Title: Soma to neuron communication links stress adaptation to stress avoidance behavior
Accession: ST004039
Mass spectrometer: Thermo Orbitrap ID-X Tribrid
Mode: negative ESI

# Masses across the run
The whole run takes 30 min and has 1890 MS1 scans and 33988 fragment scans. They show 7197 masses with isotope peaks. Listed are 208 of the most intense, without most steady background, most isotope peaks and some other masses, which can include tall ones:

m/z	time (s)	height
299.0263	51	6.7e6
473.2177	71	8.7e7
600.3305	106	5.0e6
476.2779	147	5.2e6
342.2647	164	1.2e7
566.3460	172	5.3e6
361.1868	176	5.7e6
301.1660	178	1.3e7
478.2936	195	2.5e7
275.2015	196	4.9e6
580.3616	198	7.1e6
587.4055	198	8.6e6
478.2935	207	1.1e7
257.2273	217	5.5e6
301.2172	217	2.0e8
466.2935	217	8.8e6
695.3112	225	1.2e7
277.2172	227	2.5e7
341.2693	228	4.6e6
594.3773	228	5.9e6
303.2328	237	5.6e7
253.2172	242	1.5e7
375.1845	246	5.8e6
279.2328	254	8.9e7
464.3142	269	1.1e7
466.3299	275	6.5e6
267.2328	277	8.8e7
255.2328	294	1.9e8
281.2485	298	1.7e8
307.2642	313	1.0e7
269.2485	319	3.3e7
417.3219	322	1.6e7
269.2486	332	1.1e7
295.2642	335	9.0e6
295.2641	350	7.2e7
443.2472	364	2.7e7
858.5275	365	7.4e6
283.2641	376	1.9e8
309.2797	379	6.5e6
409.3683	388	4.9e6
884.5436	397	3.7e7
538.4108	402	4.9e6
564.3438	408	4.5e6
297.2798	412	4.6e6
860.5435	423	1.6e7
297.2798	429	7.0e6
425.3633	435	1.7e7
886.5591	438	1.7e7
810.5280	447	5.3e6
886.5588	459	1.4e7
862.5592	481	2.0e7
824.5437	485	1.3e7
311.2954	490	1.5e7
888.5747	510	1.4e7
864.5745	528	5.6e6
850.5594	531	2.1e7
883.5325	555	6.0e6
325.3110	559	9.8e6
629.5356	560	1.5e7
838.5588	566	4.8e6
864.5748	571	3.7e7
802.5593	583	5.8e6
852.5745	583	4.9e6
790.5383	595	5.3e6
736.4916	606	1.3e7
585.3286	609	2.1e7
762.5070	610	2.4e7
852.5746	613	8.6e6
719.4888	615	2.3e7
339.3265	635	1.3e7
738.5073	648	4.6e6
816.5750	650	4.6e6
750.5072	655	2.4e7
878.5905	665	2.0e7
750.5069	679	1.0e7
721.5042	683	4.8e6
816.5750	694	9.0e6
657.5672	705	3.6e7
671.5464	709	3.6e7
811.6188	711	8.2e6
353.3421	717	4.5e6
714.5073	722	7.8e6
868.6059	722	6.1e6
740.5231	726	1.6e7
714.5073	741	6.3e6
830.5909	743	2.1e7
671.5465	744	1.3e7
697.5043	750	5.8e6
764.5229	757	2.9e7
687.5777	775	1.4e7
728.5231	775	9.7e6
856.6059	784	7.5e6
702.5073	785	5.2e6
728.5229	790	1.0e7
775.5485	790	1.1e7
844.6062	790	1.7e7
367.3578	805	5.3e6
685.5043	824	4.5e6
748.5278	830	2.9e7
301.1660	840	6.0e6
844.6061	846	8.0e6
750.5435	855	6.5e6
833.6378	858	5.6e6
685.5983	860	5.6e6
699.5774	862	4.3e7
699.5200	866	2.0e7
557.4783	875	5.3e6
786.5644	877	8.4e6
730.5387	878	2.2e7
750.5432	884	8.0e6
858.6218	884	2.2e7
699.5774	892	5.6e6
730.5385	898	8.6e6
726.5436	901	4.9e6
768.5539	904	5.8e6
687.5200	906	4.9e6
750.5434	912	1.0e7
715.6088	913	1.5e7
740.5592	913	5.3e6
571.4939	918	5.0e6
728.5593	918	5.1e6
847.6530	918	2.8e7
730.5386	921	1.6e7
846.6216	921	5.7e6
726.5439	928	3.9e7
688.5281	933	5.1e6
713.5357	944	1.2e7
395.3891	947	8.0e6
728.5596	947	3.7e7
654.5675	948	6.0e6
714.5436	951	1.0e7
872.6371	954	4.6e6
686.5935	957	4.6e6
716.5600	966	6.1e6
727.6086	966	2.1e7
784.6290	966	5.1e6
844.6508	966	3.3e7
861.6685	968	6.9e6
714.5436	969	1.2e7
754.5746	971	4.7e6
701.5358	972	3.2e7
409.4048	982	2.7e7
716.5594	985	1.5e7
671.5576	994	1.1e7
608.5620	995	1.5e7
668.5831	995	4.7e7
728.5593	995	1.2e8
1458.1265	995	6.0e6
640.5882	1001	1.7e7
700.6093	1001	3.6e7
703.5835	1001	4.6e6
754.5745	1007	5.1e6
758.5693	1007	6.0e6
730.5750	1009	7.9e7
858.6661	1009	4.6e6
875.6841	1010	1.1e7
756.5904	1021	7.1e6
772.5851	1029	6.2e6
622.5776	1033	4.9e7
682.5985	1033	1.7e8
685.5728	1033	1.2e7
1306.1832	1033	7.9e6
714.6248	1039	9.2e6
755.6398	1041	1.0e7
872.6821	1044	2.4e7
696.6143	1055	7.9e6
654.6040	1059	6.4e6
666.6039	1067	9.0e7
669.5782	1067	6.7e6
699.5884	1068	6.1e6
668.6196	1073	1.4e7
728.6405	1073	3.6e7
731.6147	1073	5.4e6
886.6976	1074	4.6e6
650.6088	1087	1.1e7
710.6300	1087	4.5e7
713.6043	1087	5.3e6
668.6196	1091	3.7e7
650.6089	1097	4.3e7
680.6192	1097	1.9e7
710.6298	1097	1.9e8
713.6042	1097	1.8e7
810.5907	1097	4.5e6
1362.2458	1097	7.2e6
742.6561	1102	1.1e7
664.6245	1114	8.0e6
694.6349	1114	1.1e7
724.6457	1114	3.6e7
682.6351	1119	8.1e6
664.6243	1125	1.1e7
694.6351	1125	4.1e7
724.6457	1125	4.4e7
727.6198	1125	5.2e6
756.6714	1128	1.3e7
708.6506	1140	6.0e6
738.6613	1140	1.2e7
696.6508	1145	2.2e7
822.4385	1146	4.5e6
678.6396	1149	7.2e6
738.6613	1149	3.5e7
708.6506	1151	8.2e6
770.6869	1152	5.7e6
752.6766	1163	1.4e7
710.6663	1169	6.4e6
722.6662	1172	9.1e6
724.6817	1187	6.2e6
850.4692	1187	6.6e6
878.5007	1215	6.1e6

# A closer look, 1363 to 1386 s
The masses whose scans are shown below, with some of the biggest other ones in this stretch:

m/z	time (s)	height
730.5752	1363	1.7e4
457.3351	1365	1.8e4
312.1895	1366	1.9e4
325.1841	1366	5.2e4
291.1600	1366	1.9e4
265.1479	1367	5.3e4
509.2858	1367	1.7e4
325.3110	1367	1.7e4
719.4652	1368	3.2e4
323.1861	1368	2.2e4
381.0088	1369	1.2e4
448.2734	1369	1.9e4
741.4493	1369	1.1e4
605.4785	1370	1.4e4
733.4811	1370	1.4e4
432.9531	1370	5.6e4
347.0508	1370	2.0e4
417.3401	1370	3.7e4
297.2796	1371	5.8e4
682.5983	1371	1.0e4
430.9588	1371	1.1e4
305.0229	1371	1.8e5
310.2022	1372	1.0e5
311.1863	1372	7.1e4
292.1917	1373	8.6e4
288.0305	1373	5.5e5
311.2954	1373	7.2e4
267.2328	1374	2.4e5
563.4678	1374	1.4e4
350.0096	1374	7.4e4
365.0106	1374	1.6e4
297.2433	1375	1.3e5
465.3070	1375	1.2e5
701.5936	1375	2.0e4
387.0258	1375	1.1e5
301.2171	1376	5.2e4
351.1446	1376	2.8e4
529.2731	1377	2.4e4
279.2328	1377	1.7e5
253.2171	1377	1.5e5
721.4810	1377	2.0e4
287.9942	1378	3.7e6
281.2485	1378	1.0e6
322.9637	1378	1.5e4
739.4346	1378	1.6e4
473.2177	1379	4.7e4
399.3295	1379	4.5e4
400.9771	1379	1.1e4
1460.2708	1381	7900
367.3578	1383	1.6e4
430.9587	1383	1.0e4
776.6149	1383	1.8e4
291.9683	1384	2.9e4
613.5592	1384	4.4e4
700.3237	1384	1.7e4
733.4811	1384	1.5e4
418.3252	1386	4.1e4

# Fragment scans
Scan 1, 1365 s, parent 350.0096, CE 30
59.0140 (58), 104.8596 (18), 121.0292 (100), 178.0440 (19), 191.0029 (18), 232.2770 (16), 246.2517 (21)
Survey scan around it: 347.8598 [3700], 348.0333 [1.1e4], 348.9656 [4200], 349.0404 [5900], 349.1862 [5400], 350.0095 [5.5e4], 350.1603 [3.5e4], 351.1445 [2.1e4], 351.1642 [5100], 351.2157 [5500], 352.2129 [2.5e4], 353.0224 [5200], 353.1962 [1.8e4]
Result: Ion formula C13H10N3O5P2-; adduct and structure open. This scan alone may not settle the call. (p = 0.90)

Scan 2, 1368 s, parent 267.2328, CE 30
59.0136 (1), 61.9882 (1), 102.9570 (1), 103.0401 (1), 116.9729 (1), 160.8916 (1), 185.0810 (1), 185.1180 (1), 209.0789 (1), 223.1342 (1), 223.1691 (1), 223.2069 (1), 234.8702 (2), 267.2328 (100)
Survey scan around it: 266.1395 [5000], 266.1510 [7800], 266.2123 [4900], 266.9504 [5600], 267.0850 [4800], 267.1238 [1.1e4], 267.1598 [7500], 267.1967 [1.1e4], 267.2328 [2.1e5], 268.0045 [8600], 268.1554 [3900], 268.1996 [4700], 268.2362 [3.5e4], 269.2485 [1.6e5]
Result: Peaks explained: 223.2069 C15H27O-, 59.0136 C2H3O2-. Best ion formula, uncertain: C17H31O2-.

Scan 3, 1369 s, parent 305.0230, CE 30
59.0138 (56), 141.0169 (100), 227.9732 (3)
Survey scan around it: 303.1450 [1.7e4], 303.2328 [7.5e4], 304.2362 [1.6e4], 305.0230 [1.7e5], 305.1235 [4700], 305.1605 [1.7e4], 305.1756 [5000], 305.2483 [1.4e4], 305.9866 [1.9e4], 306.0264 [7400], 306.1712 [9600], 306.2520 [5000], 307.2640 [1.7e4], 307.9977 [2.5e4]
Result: Probably not a sample metabolite as such: salt cluster ion, C8H12O8Na3-. (p = 0.97)

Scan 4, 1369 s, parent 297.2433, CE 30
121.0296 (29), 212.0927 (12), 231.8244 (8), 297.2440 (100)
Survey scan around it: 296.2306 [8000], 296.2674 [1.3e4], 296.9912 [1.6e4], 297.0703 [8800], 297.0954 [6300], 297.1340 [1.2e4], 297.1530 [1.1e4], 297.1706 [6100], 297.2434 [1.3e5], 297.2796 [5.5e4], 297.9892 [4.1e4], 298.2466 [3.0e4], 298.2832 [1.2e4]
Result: Best ion formula, uncertain: C18H33O3-. The spectrum may be mixed.

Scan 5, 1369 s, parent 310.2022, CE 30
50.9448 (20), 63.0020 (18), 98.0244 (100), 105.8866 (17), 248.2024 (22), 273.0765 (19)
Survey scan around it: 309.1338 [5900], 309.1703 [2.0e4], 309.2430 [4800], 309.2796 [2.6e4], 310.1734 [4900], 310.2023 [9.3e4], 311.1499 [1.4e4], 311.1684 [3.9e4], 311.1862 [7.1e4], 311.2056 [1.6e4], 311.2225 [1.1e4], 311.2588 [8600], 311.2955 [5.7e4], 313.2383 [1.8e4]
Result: Best ion formula, uncertain: C17H28NO4-. This scan alone may not settle the call. (p = 0.90)

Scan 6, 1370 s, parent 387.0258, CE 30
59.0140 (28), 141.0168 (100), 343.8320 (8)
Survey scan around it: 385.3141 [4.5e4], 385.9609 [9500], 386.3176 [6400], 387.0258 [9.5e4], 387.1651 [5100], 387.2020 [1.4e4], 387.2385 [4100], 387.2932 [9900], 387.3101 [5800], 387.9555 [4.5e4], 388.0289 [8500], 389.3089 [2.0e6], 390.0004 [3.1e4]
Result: Probably not a sample metabolite as such: salt cluster ion, C10H15O10Na4-. This scan alone may not settle the call. (p = 0.87)

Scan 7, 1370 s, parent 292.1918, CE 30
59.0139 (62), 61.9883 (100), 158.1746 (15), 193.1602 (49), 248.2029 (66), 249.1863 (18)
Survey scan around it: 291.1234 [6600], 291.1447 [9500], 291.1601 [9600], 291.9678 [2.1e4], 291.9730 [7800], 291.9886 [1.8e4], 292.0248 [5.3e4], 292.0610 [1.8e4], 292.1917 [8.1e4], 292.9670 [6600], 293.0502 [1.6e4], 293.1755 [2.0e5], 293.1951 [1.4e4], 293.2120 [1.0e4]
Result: Best ion formula, uncertain: C17H26NO3-. Another ion of the same compound would help confirm this. (p = 0.85) The spectrum may be mixed.

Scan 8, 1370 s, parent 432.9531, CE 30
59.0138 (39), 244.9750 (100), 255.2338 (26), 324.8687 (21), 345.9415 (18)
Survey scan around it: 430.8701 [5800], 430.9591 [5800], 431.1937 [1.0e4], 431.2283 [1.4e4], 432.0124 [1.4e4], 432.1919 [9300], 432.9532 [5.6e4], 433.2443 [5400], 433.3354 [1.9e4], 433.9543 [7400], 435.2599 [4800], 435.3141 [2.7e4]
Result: Likely inorganic or metal-containing ion. This scan alone may not settle the call. (p = 0.78)

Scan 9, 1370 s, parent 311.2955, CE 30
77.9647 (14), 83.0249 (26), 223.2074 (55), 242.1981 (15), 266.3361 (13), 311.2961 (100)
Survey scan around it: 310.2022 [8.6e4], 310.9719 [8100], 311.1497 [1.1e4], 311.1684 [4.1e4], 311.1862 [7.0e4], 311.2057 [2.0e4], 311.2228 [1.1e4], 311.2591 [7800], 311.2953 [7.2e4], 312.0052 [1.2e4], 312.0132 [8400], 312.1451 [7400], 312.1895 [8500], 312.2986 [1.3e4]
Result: Best ion formula, uncertain: C20H39O2-. The spectrum may be mixed.

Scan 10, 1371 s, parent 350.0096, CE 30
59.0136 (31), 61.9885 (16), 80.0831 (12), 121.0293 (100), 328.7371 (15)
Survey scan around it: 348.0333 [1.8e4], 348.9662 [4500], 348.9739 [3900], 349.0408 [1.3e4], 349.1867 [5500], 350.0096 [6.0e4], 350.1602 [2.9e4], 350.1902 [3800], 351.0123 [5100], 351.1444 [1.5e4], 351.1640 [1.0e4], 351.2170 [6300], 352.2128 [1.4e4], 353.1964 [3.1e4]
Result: Ion formula C13H10N3O5P2-; adduct and structure open. This scan alone may not settle the call. (p = 0.90)

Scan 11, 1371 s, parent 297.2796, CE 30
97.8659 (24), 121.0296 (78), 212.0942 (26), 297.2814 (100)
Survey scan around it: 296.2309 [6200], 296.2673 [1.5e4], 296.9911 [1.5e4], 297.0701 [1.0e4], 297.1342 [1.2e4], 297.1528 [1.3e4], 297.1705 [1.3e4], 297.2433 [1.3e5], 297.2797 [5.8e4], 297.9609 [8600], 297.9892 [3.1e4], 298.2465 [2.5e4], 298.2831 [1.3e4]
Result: Ion formula C19H37O2-; adduct and structure open. The spectrum may be mixed.

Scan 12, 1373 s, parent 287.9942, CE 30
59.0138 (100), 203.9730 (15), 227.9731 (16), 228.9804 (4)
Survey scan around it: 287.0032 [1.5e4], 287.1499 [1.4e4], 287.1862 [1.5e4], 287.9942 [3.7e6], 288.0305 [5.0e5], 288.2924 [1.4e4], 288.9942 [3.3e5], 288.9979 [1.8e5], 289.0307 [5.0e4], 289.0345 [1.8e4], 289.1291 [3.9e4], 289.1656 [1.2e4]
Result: Formula candidates: C8H8N3O5P2-, score 0.68; C6H11NO8PS-, score 0.14. The first would be C8H9N3O5P2 as [M-H]-. Precursor loses C2H4O2 to 227.9731.

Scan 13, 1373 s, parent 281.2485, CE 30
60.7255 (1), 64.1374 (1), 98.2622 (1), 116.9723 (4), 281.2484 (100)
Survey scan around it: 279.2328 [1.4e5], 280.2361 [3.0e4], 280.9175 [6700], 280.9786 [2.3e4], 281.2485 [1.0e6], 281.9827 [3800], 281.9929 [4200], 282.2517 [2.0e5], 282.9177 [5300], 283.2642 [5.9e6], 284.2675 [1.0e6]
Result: Best ion formula, uncertain: C18H33O2-. This scan alone may not settle the call.

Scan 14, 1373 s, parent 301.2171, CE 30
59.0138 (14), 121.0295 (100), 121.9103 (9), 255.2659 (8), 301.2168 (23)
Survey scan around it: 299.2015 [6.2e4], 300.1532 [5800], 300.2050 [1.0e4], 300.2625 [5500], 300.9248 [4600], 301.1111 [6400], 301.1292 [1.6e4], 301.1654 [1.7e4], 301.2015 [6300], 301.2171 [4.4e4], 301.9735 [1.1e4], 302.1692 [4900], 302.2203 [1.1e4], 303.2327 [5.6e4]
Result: Ion C20H29O2-, likely [M-H]- of C20H30O2; structure open. (p = 0.75) The spectrum may be mixed.

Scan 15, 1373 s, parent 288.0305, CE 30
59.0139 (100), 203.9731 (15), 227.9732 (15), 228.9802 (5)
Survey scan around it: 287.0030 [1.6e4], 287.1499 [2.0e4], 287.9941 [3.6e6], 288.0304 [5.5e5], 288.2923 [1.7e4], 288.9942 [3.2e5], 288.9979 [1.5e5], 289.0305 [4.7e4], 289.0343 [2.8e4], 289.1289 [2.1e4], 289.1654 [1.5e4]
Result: Formula candidates: C7H15NO7PS-, score 0.09. The spectrum may be mixed.

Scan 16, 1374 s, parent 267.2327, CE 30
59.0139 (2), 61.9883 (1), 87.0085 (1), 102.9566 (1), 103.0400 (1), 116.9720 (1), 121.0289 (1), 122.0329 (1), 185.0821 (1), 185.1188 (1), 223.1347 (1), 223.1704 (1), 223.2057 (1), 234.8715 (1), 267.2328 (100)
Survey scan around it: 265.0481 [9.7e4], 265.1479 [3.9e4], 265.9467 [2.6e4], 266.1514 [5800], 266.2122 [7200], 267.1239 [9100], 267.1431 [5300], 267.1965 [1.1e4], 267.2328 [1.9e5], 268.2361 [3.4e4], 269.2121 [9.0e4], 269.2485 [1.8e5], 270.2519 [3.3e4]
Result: Best ion formula, uncertain: C17H31O2-.

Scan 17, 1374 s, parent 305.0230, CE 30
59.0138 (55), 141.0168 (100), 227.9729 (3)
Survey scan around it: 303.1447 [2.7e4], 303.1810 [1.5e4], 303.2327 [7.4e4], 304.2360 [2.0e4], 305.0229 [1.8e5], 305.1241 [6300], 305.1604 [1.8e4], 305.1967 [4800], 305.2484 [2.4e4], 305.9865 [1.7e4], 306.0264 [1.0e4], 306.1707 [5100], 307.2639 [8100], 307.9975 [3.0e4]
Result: Probably not a sample metabolite as such: salt cluster ion, C8H12O8Na3-. (p = 0.97)

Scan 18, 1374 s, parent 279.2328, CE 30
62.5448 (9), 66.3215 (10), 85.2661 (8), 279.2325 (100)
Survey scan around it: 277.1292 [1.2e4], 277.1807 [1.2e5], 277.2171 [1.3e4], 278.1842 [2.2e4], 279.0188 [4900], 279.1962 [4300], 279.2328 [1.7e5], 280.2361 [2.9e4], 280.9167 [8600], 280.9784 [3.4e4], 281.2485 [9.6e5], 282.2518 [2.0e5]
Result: Ion formula C18H31O2-; adduct and structure open. This scan alone may not settle the call.

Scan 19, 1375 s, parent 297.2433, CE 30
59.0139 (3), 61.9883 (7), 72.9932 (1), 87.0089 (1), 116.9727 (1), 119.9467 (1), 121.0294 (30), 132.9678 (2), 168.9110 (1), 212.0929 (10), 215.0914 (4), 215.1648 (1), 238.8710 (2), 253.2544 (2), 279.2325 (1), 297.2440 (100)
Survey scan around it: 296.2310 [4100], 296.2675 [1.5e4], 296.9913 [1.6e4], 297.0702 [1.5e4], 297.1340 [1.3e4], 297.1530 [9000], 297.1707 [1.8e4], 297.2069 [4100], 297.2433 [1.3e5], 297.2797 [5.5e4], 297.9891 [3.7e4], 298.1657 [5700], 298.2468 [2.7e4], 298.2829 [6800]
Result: Ion formula C18H33O3-; adduct and structure open. The spectrum may be mixed.

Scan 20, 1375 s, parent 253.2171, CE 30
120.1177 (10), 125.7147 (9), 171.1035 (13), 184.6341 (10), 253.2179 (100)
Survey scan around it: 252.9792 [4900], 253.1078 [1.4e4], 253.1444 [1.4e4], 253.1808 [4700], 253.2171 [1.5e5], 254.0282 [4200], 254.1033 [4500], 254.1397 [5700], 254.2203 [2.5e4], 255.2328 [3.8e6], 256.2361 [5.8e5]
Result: Best ion formula, uncertain: C16H29O2-. This scan alone may not settle the call.

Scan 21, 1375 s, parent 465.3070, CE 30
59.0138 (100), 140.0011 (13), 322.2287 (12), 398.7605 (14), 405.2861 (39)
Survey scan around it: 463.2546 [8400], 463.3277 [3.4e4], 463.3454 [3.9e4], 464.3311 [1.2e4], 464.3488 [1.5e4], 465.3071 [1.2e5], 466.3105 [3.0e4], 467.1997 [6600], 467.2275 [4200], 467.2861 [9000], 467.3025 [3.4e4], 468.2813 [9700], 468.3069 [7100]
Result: Formula candidates: C23H45O9-, score 0.38. Precursor loses C2H4O2 to 405.2861.

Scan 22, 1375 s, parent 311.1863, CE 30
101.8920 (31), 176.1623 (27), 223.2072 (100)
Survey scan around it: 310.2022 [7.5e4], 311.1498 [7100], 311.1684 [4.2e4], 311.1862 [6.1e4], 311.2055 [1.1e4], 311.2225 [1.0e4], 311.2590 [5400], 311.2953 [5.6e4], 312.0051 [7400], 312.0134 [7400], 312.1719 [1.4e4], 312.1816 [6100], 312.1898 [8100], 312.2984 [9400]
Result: Best ion formula, uncertain: C17H27O5-. (p = 0.72) The spectrum may be mixed.

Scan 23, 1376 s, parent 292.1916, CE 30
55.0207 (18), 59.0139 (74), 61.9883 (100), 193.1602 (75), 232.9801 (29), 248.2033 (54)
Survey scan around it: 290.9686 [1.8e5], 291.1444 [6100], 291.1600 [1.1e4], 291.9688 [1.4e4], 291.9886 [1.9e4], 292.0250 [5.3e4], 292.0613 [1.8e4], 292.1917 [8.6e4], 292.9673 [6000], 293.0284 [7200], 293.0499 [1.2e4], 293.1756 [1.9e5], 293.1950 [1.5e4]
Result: Best ion formula, uncertain: C17H26NO3-. Another ion of the same compound would help confirm this. (p = 0.71) The spectrum may be mixed.

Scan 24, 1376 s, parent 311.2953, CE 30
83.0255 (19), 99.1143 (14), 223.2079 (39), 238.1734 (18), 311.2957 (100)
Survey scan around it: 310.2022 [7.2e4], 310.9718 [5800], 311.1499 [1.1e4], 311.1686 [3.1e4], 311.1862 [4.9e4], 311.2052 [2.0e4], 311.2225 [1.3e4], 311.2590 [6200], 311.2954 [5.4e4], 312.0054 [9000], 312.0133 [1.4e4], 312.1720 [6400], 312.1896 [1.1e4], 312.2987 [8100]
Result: Best ion formula, uncertain: C20H39O2-. This scan alone may not settle the call. The spectrum may be mixed.

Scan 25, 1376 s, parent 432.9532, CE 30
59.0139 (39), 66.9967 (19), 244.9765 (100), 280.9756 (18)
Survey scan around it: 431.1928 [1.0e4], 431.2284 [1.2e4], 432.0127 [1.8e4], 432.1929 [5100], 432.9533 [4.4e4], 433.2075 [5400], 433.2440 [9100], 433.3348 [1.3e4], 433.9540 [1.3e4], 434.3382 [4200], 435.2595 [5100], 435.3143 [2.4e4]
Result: Likely inorganic or metal-containing ion. This scan alone may not settle the call. (p = 0.78)

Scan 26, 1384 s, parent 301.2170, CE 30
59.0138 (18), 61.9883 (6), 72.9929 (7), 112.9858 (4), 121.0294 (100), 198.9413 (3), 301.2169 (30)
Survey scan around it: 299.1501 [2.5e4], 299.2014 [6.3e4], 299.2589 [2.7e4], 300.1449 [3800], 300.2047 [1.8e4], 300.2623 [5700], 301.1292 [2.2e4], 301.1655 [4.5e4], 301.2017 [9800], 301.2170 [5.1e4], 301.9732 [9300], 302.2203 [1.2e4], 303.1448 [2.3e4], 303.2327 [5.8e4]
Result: Ion C20H29O2-, likely [M-H]- of C20H30O2; structure open. This scan alone may not settle the call. (p = 0.70) The spectrum may be mixed.

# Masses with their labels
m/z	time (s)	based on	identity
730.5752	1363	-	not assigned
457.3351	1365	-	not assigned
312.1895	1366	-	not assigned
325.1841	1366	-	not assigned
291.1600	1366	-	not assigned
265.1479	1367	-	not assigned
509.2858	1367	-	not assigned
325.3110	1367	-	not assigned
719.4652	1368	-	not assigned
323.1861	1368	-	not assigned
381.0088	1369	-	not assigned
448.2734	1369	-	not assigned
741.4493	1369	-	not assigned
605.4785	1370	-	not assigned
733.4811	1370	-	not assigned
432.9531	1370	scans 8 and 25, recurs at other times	probably an inorganic or metal-containing ion (perhaps background, or a peak's tail)
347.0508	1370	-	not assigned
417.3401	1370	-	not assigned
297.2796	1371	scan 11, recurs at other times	probably C19H37O2- (the spectrum may be mixed) (perhaps background, or a peak's tail)
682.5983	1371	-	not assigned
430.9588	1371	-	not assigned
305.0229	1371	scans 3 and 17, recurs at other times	probably a salt cluster ion (perhaps background, or a peak's tail)
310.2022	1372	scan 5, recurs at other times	tentatively C17H28NO4- (perhaps background, or a peak's tail)
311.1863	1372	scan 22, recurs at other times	tentatively C17H27O5- (the spectrum may be mixed) (perhaps background, or a peak's tail)
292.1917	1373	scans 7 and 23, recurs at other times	tentatively C17H26NO3- (the spectrum may be mixed) (perhaps background, or a peak's tail)
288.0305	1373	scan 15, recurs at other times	not assigned (perhaps background, or a peak's tail)
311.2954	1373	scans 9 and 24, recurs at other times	tentatively C20H39O2- (the spectrum may be mixed) (perhaps background, or a peak's tail)
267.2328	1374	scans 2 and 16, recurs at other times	tentatively C17H31O2- (perhaps background, or a peak's tail)
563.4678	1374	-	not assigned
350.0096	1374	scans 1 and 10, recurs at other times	probably C13H10N3O5P2- (perhaps background, or a peak's tail)
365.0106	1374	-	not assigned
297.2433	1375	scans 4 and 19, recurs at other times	tentatively C18H33O3- (the spectrum may be mixed) (perhaps background, or a peak's tail)
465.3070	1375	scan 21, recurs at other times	not assigned (perhaps background, or a peak's tail)
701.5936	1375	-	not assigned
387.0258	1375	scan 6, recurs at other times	probably a salt cluster ion (perhaps background, or a peak's tail)
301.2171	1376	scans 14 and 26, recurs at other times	probably C20H30O2 [M-H]- (the spectrum may be mixed) (perhaps background, or a peak's tail)
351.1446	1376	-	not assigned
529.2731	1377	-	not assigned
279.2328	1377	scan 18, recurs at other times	probably C18H31O2- (perhaps background, or a peak's tail)
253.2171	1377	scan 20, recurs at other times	tentatively C16H29O2- (perhaps background, or a peak's tail)
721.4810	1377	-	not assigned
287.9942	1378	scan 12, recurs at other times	not assigned (perhaps background, or a peak's tail)
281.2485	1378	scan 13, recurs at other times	tentatively C18H33O2- (perhaps background, or a peak's tail)
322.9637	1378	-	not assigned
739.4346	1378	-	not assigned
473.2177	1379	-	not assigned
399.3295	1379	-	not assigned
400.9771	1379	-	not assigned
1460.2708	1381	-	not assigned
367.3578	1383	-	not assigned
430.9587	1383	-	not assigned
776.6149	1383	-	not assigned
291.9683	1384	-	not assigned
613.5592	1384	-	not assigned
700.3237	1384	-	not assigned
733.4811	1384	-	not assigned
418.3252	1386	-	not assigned